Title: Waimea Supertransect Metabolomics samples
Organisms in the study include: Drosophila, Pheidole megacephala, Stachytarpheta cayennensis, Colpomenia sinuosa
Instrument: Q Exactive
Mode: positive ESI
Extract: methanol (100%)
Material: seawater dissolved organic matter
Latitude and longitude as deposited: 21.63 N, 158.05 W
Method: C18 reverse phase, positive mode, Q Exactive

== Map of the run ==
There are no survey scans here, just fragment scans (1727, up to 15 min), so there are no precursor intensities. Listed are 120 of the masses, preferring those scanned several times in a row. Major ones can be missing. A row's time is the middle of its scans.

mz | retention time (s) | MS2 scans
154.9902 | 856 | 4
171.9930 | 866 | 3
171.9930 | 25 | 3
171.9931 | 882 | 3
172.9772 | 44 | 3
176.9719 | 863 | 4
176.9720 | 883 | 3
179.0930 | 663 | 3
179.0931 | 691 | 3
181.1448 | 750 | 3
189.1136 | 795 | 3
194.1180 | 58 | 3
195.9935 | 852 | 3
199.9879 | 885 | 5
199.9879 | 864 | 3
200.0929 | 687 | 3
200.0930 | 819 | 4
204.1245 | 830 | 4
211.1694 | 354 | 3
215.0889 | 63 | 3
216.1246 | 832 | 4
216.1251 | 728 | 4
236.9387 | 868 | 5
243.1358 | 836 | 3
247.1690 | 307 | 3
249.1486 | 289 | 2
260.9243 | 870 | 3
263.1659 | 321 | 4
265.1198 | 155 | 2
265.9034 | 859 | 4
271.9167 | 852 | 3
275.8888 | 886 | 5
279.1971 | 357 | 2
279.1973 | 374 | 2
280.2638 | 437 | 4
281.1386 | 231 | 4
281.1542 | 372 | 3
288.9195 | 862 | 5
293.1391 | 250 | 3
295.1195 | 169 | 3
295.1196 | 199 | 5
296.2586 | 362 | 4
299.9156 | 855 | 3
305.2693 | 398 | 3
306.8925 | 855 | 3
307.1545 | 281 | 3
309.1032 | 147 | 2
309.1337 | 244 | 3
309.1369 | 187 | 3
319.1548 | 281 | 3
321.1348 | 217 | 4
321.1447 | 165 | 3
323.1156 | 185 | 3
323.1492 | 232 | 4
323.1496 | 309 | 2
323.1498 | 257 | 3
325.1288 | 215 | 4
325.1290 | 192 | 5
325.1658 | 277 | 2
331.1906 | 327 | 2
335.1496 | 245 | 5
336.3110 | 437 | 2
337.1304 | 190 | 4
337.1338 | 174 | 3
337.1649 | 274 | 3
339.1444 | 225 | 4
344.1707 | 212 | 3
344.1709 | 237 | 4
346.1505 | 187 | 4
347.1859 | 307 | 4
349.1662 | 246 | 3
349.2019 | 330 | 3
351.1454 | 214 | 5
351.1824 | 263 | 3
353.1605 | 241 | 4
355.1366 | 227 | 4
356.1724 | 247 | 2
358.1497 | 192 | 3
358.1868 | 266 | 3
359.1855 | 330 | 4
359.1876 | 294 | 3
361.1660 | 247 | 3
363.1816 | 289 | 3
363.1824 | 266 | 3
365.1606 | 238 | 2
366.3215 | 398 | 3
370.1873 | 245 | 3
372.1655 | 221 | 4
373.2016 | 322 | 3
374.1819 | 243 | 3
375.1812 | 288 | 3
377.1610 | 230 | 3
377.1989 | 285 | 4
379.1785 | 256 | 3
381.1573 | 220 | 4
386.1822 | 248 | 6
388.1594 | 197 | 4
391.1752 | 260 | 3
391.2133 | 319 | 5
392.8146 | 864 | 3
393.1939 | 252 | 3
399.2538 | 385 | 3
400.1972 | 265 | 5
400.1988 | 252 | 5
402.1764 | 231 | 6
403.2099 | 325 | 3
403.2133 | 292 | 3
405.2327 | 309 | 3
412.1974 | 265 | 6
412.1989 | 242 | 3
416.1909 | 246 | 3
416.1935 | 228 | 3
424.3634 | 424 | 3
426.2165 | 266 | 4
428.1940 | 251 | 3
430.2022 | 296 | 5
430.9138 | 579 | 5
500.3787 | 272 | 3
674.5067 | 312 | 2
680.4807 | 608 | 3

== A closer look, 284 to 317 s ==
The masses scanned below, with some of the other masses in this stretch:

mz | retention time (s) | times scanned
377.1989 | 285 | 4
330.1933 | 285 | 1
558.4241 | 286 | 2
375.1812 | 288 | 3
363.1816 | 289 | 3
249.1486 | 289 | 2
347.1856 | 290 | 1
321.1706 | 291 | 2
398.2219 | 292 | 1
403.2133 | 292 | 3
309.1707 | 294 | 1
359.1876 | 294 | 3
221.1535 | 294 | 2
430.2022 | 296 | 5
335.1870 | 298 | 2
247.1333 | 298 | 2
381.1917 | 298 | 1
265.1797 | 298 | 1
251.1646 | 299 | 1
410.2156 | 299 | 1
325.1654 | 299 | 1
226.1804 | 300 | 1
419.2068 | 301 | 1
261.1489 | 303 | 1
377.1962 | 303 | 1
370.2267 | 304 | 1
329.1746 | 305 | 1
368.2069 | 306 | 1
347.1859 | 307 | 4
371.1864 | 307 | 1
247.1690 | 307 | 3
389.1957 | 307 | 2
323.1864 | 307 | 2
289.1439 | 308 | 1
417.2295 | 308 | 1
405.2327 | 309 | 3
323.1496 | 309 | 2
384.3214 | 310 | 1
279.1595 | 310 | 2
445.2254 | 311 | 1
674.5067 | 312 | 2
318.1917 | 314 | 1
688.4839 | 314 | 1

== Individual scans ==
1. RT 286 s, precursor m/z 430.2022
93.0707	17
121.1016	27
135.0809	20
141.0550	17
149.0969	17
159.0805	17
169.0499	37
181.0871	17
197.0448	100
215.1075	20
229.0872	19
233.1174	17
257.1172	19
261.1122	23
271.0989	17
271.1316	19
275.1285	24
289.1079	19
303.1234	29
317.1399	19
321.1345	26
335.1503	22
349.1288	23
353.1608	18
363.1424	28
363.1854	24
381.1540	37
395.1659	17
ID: Probably not a sample metabolite as such: calcium adduct ion, CaC15H38N2O7S+. Estimated probability 0.54.

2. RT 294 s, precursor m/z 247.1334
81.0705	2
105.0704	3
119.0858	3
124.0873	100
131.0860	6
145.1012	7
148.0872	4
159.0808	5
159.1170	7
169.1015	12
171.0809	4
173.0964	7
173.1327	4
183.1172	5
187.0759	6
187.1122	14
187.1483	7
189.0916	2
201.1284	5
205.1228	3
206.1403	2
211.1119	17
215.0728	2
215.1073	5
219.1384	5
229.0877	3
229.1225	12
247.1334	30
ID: The ion is C15H19O3+.

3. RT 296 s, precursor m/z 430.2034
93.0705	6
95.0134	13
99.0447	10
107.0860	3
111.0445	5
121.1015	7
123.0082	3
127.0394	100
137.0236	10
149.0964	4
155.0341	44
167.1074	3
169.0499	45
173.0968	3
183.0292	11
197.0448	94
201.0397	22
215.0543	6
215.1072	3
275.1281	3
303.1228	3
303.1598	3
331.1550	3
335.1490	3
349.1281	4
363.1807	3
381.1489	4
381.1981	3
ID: Fragments with one fitting formula: 121.1015 C9H13+, 99.0447 C5H7O2+, 95.0134 C5H3O2+, 93.0705 C7H9+. Formula: undetermined. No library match.

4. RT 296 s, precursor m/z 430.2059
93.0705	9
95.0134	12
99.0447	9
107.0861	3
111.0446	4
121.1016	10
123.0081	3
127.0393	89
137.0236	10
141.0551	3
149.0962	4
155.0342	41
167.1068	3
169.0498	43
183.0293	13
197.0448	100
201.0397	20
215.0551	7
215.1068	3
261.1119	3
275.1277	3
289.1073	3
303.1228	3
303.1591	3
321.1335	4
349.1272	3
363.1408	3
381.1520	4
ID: Ion formula probably C20H32NO9+. This scan alone may not settle the call. Estimated probability 0.69.
Annotated peaks:
  215.0551 = C9H11O6+
  201.0397 = C8H9O6+
  197.0448 = C9H9O5+
  183.0293 = C8H7O5+
  169.0498 = C8H9O4+
  155.0342 = C7H7O4+
  137.0236 = C7H5O3+
  127.0393 = C6H7O3+
  121.1016 = C9H13+
  111.0446 = C6H7O2+
  99.0447 = C5H7O2+
  95.0134 = C5H3O2+
  93.0705 = C7H9+

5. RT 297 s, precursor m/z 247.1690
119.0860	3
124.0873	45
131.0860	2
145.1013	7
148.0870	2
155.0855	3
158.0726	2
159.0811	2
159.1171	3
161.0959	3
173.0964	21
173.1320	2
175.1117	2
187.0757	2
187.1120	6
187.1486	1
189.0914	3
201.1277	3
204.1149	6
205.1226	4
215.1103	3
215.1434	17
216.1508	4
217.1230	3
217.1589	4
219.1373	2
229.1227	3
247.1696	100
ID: The ion is C16H23O2+. Estimated probability 0.99.
Annotated peaks:
  247.1696 = C16H23O2+ (precursor)
  217.1589 = C15H21O+ (loss of CH2O)
  217.1230 = C14H17O2+ (loss of C2H6)
  215.1434 = C15H19O+ (loss of CH4O)
  205.1226 = C13H17O2+ (loss of C3H6)
  204.1149 = C13H16O2+•
  201.1277 = C14H17O+ (loss of C2H6O)
  189.0914 = C12H13O2+ (loss of C4H10)
  187.1120 = C13H15O+ (loss of C3H8O)
  175.1117 = C12H15O+ (loss of C4H8O)
  173.0964 = C12H13O+ (loss of C4H10O)
  161.0959 = C11H13O+ (loss of C5H10O)
  159.1171 = C12H15+ (loss of C4H8O2)
  159.0811 = C11H11O+ (loss of C5H12O)
  145.1013 = C11H13+
  131.0860 = C10H11+
  119.0860 = C9H11+

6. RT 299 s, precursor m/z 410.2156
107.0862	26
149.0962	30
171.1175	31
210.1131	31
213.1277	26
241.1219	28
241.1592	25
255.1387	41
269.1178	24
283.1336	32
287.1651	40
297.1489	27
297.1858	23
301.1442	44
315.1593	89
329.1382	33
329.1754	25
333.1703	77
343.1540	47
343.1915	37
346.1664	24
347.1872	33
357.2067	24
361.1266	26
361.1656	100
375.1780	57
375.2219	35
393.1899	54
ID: The ion is C21H32NO7+. Estimated probability 1.00.
Annotated peaks:
  361.1656 = C20H25O6+
  347.1872 = C20H27O5+ (loss of CH5NO2)
  346.1664 = C19H24NO5+
  343.1540 = C20H23O5+
  333.1703 = C19H25O5+ (loss of C2H7NO2)
  329.1754 = C20H25O4+
  329.1382 = C19H21O5+
  315.1593 = C19H23O4+
  301.1442 = C18H21O4+
  297.1858 = C20H25O2+
  297.1489 = C19H21O3+
  287.1651 = C18H23O3+
  283.1336 = C18H19O3+
  241.1592 = C17H21O+
  213.1277 = C15H17O+
  210.1131 = C11H16NO3+
  171.1175 = C13H15+
  149.0962 = C10H13O+
  107.0862 = C8H11+

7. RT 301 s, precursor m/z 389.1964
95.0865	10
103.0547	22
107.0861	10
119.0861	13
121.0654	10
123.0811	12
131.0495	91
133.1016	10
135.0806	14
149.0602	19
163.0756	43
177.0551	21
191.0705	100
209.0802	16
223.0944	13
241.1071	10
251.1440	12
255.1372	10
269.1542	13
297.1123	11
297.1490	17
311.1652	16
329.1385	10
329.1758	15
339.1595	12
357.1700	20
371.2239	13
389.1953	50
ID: Likely formula C22H28O6 ([M+H]+, ion C22H29O6+). Estimated probability 0.77.
Annotated peaks:
  389.1953 = C22H29O6+ (precursor)
  357.1700 = C21H25O5+ (loss of CH4O)
  339.1595 = C21H23O4+
  329.1758 = C20H25O4+ (loss of C2H4O2)
  329.1385 = C19H21O5+ (loss of C3H8O)
  311.1652 = C20H23O3+ (loss of C2H6O3)
  297.1490 = C19H21O3+ (loss of C3H8O3)
  269.1542 = C18H21O2+
  251.1440 = C18H19O+
  241.1071 = C12H17O5+
  191.0705 = C11H11O3+
  177.0551 = C10H9O3+
  163.0756 = C10H11O2+
  149.0602 = C9H9O2+
  135.0806 = C9H11O+
  133.1016 = C10H13+
  131.0495 = C9H7O+
  123.0811 = C8H11O+
  121.0654 = C8H9O+
  119.0861 = C9H11+
  107.0861 = C8H11+
  103.0547 = C8H7+
  95.0865 = C7H11+

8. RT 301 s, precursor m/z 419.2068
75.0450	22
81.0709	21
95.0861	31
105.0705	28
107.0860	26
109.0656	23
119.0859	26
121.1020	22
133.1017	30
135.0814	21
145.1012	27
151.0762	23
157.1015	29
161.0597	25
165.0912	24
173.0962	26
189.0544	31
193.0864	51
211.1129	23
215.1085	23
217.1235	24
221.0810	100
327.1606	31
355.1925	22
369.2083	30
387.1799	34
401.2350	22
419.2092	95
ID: Ion formula probably C23H31O7+. Estimated probability 0.90.
Annotated peaks:
  419.2092 = C23H31O7+ (precursor)
  387.1799 = C22H27O6+ (loss of CH4O)
  355.1925 = C22H27O4+ (loss of CH2O2 + H2O)
  327.1606 = C20H23O4+ (loss of C3H8O3)
  221.0810 = C12H13O4+
  217.1235 = C14H17O2+
  215.1085 = C14H15O2+
  211.1129 = C15H15O+
  193.0864 = C11H13O3+
  189.0544 = C11H9O3+
  173.0962 = C12H13O+
  165.0912 = C10H13O2+
  161.0597 = C10H9O2+
  157.1015 = C12H13+
  151.0762 = C9H11O2+
  145.1012 = C11H13+
  135.0814 = C9H11O+
  133.1017 = C10H13+
  121.1020 = C9H13+
  119.0859 = C9H11+
  109.0656 = C7H9O+
  107.0860 = C8H11+
  105.0705 = C8H9+
  95.0861 = C7H11+
  81.0709 = C6H9+
  75.0450 = C3H7O2+

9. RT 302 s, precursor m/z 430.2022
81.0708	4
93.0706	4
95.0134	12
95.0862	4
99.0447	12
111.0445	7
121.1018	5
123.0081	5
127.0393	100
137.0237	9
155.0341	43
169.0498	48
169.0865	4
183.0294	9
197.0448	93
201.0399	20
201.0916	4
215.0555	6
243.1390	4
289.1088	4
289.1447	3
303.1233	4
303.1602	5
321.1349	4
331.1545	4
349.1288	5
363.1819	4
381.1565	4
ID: Fragments with one fitting formula: 121.1018 C9H13+, 99.0447 C5H7O2+, 95.0134 C5H3O2+. Ranked ion formulas (unconfirmed): C19H32N3O6S+, score 0.12. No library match.

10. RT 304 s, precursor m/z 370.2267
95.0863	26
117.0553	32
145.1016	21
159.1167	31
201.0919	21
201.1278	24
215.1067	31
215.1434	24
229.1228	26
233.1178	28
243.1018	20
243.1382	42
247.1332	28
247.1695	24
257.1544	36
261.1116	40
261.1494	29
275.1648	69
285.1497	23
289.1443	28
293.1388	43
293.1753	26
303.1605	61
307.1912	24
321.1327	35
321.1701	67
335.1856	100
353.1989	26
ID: Fragments with one fitting formula: 159.1167 C12H15+, 145.1016 C11H13+, 117.0553 C5H9O3+, 95.0863 C7H11+. Formula: undetermined. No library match.

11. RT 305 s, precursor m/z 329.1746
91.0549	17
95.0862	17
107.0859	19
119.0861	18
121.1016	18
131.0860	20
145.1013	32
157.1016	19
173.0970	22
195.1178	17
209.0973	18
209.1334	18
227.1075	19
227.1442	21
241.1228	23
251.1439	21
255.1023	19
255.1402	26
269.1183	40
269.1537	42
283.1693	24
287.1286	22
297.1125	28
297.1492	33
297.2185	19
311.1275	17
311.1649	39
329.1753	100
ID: The ion is C20H25O4+. Estimated probability 1.00.
Annotated peaks:
  329.1753 = C20H25O4+ (precursor)
  311.1649 = C20H23O3+ (loss of H2O)
  297.1492 = C19H21O3+ (loss of CH4O)
  287.1286 = C17H19O4+ (loss of C3H6)
  283.1693 = C19H23O2+ (loss of CH2O2)
  269.1537 = C18H21O2+ (loss of C2H4O2)
  269.1183 = C17H17O3+ (loss of C3H8O)
  255.1402 = C17H19O2+ (loss of C3H6O2)
  255.1023 = C16H15O3+ (loss of C4H10O)
  251.1439 = C18H19O+ (loss of C2H6O3)
  241.1228 = C16H17O2+ (loss of C4H8O2)
  227.1442 = C16H19O+
  227.1075 = C15H15O2+
  209.1334 = C16H17+
  209.0973 = C15H13O+
  195.1178 = C15H15+
  173.0970 = C12H13O+
  157.1016 = C12H13+
  145.1013 = C11H13+
  131.0860 = C10H11+
  121.1016 = C9H13+
  119.0861 = C9H11+
  107.0859 = C8H11+
  95.0862 = C7H11+
  91.0549 = C7H7+

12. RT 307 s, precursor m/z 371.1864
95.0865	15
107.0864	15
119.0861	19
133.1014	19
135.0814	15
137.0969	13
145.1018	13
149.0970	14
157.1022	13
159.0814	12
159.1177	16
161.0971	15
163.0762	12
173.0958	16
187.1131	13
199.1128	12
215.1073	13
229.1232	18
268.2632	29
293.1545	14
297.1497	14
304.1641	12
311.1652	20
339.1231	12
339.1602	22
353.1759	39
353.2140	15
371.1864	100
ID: Elutes with scan 7, and the two masses fit one molecule, C22H28O6, as [M+H]+ there and [M+H-H2O]+ here. That would make the ion C22H27O5+.
Annotated peaks:
  371.1864 = C22H27O5+ (precursor)
  353.1759 = C22H25O4+ (loss of H2O)
  339.1602 = C21H23O4+ (loss of CH4O)
  311.1652 = C20H23O3+ (loss of C2H4O2)
  297.1497 = C19H21O3+ (loss of C3H6O2)
  293.1545 = C20H21O2+ (loss of C2H6O3)
  229.1232 = C15H17O2+
  215.1073 = C14H15O2+
  199.1128 = C14H15O+
  187.1131 = C13H15O+
  163.0762 = C10H11O2+
  161.0971 = C11H13O+
  159.1177 = C12H15+
  159.0814 = C11H11O+
  157.1022 = C12H13+
  149.0970 = C10H13O+
  145.1018 = C11H13+
  137.0969 = C9H13O+
  135.0814 = C9H11O+
  133.1014 = C10H13+
  119.0861 = C9H11+
  107.0864 = C8H11+
  95.0865 = C7H11+

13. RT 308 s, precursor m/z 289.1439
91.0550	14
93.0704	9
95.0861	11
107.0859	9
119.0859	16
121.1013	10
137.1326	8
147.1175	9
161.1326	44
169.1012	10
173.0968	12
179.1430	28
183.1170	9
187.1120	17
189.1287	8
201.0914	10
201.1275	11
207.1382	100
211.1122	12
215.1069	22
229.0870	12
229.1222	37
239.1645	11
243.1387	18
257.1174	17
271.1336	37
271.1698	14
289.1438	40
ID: The ion is C17H21O4+. Estimated probability 0.97.
Annotated peaks:
  289.1438 = C17H21O4+ (precursor)
  271.1336 = C17H19O3+ (loss of H2O)
  257.1174 = C16H17O3+ (loss of CH4O)
  243.1387 = C16H19O2+ (loss of CH2O2)
  229.1222 = C15H17O2+ (loss of C2H4O2)
  229.0870 = C14H13O3+ (loss of C3H8O)
  215.1069 = C14H15O2+ (loss of C3H6O2)
  211.1122 = C15H15O+ (loss of C2H6O3)
  207.1382 = C13H19O2+ (loss of C4H2O2)
  201.1275 = C14H17O+ (loss of C3H4O3)
  201.0914 = C13H13O2+ (loss of C4H8O2)
  189.1287 = C13H17O+
  187.1120 = C13H15O+
  183.1170 = C14H15+
  173.0968 = C12H13O+
  169.1012 = C13H13+
  161.1326 = C12H17+
  147.1175 = C11H15+
  137.1326 = C10H17+
  121.1013 = C9H13+
  119.0859 = C9H11+
  107.0859 = C8H11+
  95.0861 = C7H11+
  93.0704 = C7H9+
  91.0550 = C7H7+

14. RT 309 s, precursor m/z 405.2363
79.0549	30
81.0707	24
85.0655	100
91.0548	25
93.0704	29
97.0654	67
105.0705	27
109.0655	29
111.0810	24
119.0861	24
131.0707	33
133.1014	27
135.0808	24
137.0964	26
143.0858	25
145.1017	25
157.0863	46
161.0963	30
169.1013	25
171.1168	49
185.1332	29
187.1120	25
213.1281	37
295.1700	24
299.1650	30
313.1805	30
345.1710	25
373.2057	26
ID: Fragments with one fitting formula: 171.1168 C13H15+, 169.1013 C13H13+, 145.1017 C11H13+, 143.0858 C11H11+, 133.1014 C10H13+, 119.0861 C9H11+, 109.0655 C7H9O+, 105.0705 C8H9+, 97.0654 C6H9O+, 93.0704 C7H9+, 91.0548 C7H7+, 85.0655 C5H9O+, 81.0707 C6H9+, 79.0549 C6H7+. Formula: undetermined. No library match.

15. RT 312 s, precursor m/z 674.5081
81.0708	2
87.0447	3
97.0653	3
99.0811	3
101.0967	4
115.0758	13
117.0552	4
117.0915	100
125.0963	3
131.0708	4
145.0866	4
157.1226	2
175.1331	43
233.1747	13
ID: Likely PPG (11), CC(O)COC(C)COC(C)COC(C)COC(C)COC(C)COC(C)COC(C)COC(C)COC(C)COC(C)CO (C33H68O12, [M+NH4]+). Estimated probability 0.71. Likely class: Organooxygen compounds.
Structure candidates for C33H68O12 [M+NH4]+, most likely first:
  PPG (11), CC(O)COC(C)COC(C)COC(C)COC(C)COC(C)COC(C)COC(C)COC(C)COC(C)COC(C)CO 71%
  something else 29%
Annotated peaks:
  233.1747 = C12H25O4+
  175.1331 = C9H19O3+
  131.0708 = C6H11O3+
  117.0915 = C6H13O2+
  115.0758 = C6H11O2+

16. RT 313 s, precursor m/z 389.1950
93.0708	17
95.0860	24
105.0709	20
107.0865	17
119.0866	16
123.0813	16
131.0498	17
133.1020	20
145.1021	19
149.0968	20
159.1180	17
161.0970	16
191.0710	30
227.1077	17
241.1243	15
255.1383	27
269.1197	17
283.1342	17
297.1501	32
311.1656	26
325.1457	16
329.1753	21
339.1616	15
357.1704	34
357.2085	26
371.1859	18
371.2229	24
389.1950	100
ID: The ion is C22H29O6+. Estimated probability 1.00.
Structure candidates for C22H28O6 [M+H]+, most likely first:
  Quassin, COC1=CC(C)C2CC3OC(=O)CC4C(C)=C(OC)C(=O)C(C2(C)C1=O)C34C 28%
  COC1=CC(C)C2CC3OC(=O)C=C4C(C)C5OCOC5C(C43C)C2(C)C1=O 3%
  something else 69%
Annotated peaks:
  389.1950 = C22H29O6+ (precursor)
  371.1859 = C22H27O5+ (loss of H2O)
  357.1704 = C21H25O5+ (loss of CH4O)
  339.1616 = C21H23O4+
  329.1753 = C20H25O4+ (loss of C2H4O2)
  325.1457 = C20H21O4+
  311.1656 = C20H23O3+ (loss of C2H6O3)
  297.1501 = C19H21O3+ (loss of C3H8O3)
  283.1342 = C18H19O3+
  269.1197 = C17H17O3+
  255.1383 = C17H19O2+
  241.1243 = C16H17O2+
  227.1077 = C15H15O2+
  191.0710 = C11H11O3+
  161.0970 = C11H13O+
  159.1180 = C12H15+
  149.0968 = C10H13O+
  145.1021 = C11H13+
  133.1020 = C10H13+
  131.0498 = C9H7O+
  123.0813 = C8H11O+
  119.0866 = C9H11+
  107.0865 = C8H11+
  105.0709 = C8H9+
  95.0860 = C7H11+
  93.0708 = C7H9+

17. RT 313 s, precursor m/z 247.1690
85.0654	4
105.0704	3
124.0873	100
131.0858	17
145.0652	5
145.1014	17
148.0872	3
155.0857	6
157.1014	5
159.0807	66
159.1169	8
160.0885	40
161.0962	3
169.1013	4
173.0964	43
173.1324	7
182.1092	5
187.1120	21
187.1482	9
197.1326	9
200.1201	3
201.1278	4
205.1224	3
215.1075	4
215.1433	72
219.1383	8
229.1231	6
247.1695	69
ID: The ion is C16H23O2+. Estimated probability 0.99.
Annotated peaks:
  247.1695 = C16H23O2+ (precursor)
  219.1383 = C14H19O2+ (loss of C2H4)
  215.1433 = C15H19O+ (loss of CH4O)
  197.1326 = C15H17+
  187.1482 = C14H19+ (loss of C2H4O2)
  187.1120 = C13H15O+ (loss of C3H8O)
  173.1324 = C13H17+ (loss of C3H6O2)
  173.0964 = C12H13O+ (loss of C4H10O)
  169.1013 = C13H13+
  160.0885 = C11H12O+•
  159.1169 = C12H15+ (loss of C4H8O2)
  159.0807 = C11H11O+ (loss of C5H12O)
  157.1014 = C12H13+ (loss of C4H10O2)
  145.1014 = C11H13+
  145.0652 = C10H9O+
  131.0858 = C10H11+
  85.0654 = C5H9O+

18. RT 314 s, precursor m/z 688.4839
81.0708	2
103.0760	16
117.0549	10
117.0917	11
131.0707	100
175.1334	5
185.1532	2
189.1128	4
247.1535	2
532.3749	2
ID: Likely formula C33H66O13 ([M+NH4]+, ion C33H70NO13+). Estimated probability 0.96.
Structure candidates for C33H66O13 [M+NH4]+, most likely first:
  CC(O)COC(C)COC(C)COC(C)COC(C)COC(C)COC(C)COC(C)COC(C)COC(C)COC(C)C(=O)O (in silico) 12%
  CC(O)COC(C)COC(C)COC(C)COC(C)COC(C)COC(C)COC(C)COC(C)COC(C)COCCC(=O)O 6%
  something else 82%
Annotated peaks:
  175.1334 = C9H19O3+
  131.0707 = C6H11O3+
  117.0917 = C6H13O2+
  117.0549 = C5H9O3+
  103.0760 = C5H11O2+

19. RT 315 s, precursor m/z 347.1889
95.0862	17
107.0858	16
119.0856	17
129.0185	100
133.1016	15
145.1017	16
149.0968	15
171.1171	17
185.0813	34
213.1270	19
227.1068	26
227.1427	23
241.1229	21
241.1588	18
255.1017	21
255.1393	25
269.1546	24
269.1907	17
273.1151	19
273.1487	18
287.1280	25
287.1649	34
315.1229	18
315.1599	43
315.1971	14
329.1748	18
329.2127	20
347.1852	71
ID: Fragments with one fitting formula: 171.1171 C13H15+, 145.1017 C11H13+, 133.1016 C10H13+, 119.0856 C9H11+, 107.0858 C8H11+, 95.0862 C7H11+. Formula: undetermined. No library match.

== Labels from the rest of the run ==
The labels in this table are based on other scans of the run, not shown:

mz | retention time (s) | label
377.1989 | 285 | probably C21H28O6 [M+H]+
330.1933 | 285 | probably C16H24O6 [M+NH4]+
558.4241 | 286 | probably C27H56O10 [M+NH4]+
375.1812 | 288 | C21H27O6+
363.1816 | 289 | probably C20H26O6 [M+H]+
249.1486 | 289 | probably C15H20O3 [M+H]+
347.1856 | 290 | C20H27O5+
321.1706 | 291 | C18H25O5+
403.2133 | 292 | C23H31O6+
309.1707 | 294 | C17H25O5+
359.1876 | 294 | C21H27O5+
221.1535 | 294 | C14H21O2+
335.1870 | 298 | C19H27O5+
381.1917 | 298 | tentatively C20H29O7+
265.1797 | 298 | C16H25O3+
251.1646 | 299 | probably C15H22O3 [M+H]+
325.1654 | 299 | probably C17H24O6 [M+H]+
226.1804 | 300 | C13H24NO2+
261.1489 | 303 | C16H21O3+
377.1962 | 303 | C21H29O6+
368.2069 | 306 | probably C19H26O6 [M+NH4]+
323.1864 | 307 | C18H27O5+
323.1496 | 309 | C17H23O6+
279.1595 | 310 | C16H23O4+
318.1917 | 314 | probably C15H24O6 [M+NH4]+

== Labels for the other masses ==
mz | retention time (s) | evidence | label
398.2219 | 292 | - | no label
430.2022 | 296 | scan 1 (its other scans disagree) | probably a calcium adduct ion
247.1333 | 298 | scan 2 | probably C15H19O3+
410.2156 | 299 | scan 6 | C21H32NO7+
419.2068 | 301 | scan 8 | tentatively C23H31O7+
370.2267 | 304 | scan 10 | no label
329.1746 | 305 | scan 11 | C20H25O4+
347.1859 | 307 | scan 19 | no label
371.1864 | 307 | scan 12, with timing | probably [M+H-H2O]+ of the molecule that gives 389.1957 (C22H28O6)
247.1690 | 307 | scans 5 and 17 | C16H23O2+
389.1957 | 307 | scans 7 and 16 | probably C22H28O6 [M+H]+
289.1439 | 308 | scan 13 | C17H21O4+
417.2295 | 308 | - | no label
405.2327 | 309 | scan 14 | no label
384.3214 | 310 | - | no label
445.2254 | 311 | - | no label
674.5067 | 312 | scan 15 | likely PPG (11), C33H68O12 [M+NH4]+, usually a lab contaminant
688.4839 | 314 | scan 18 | probably C33H66O13 [M+NH4]+

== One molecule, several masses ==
- At 307 s, 2 masses probably come from one molecule, C22H28O6: 389.1957 [M+H]+ and 371.1864 [M+H-H2O]+.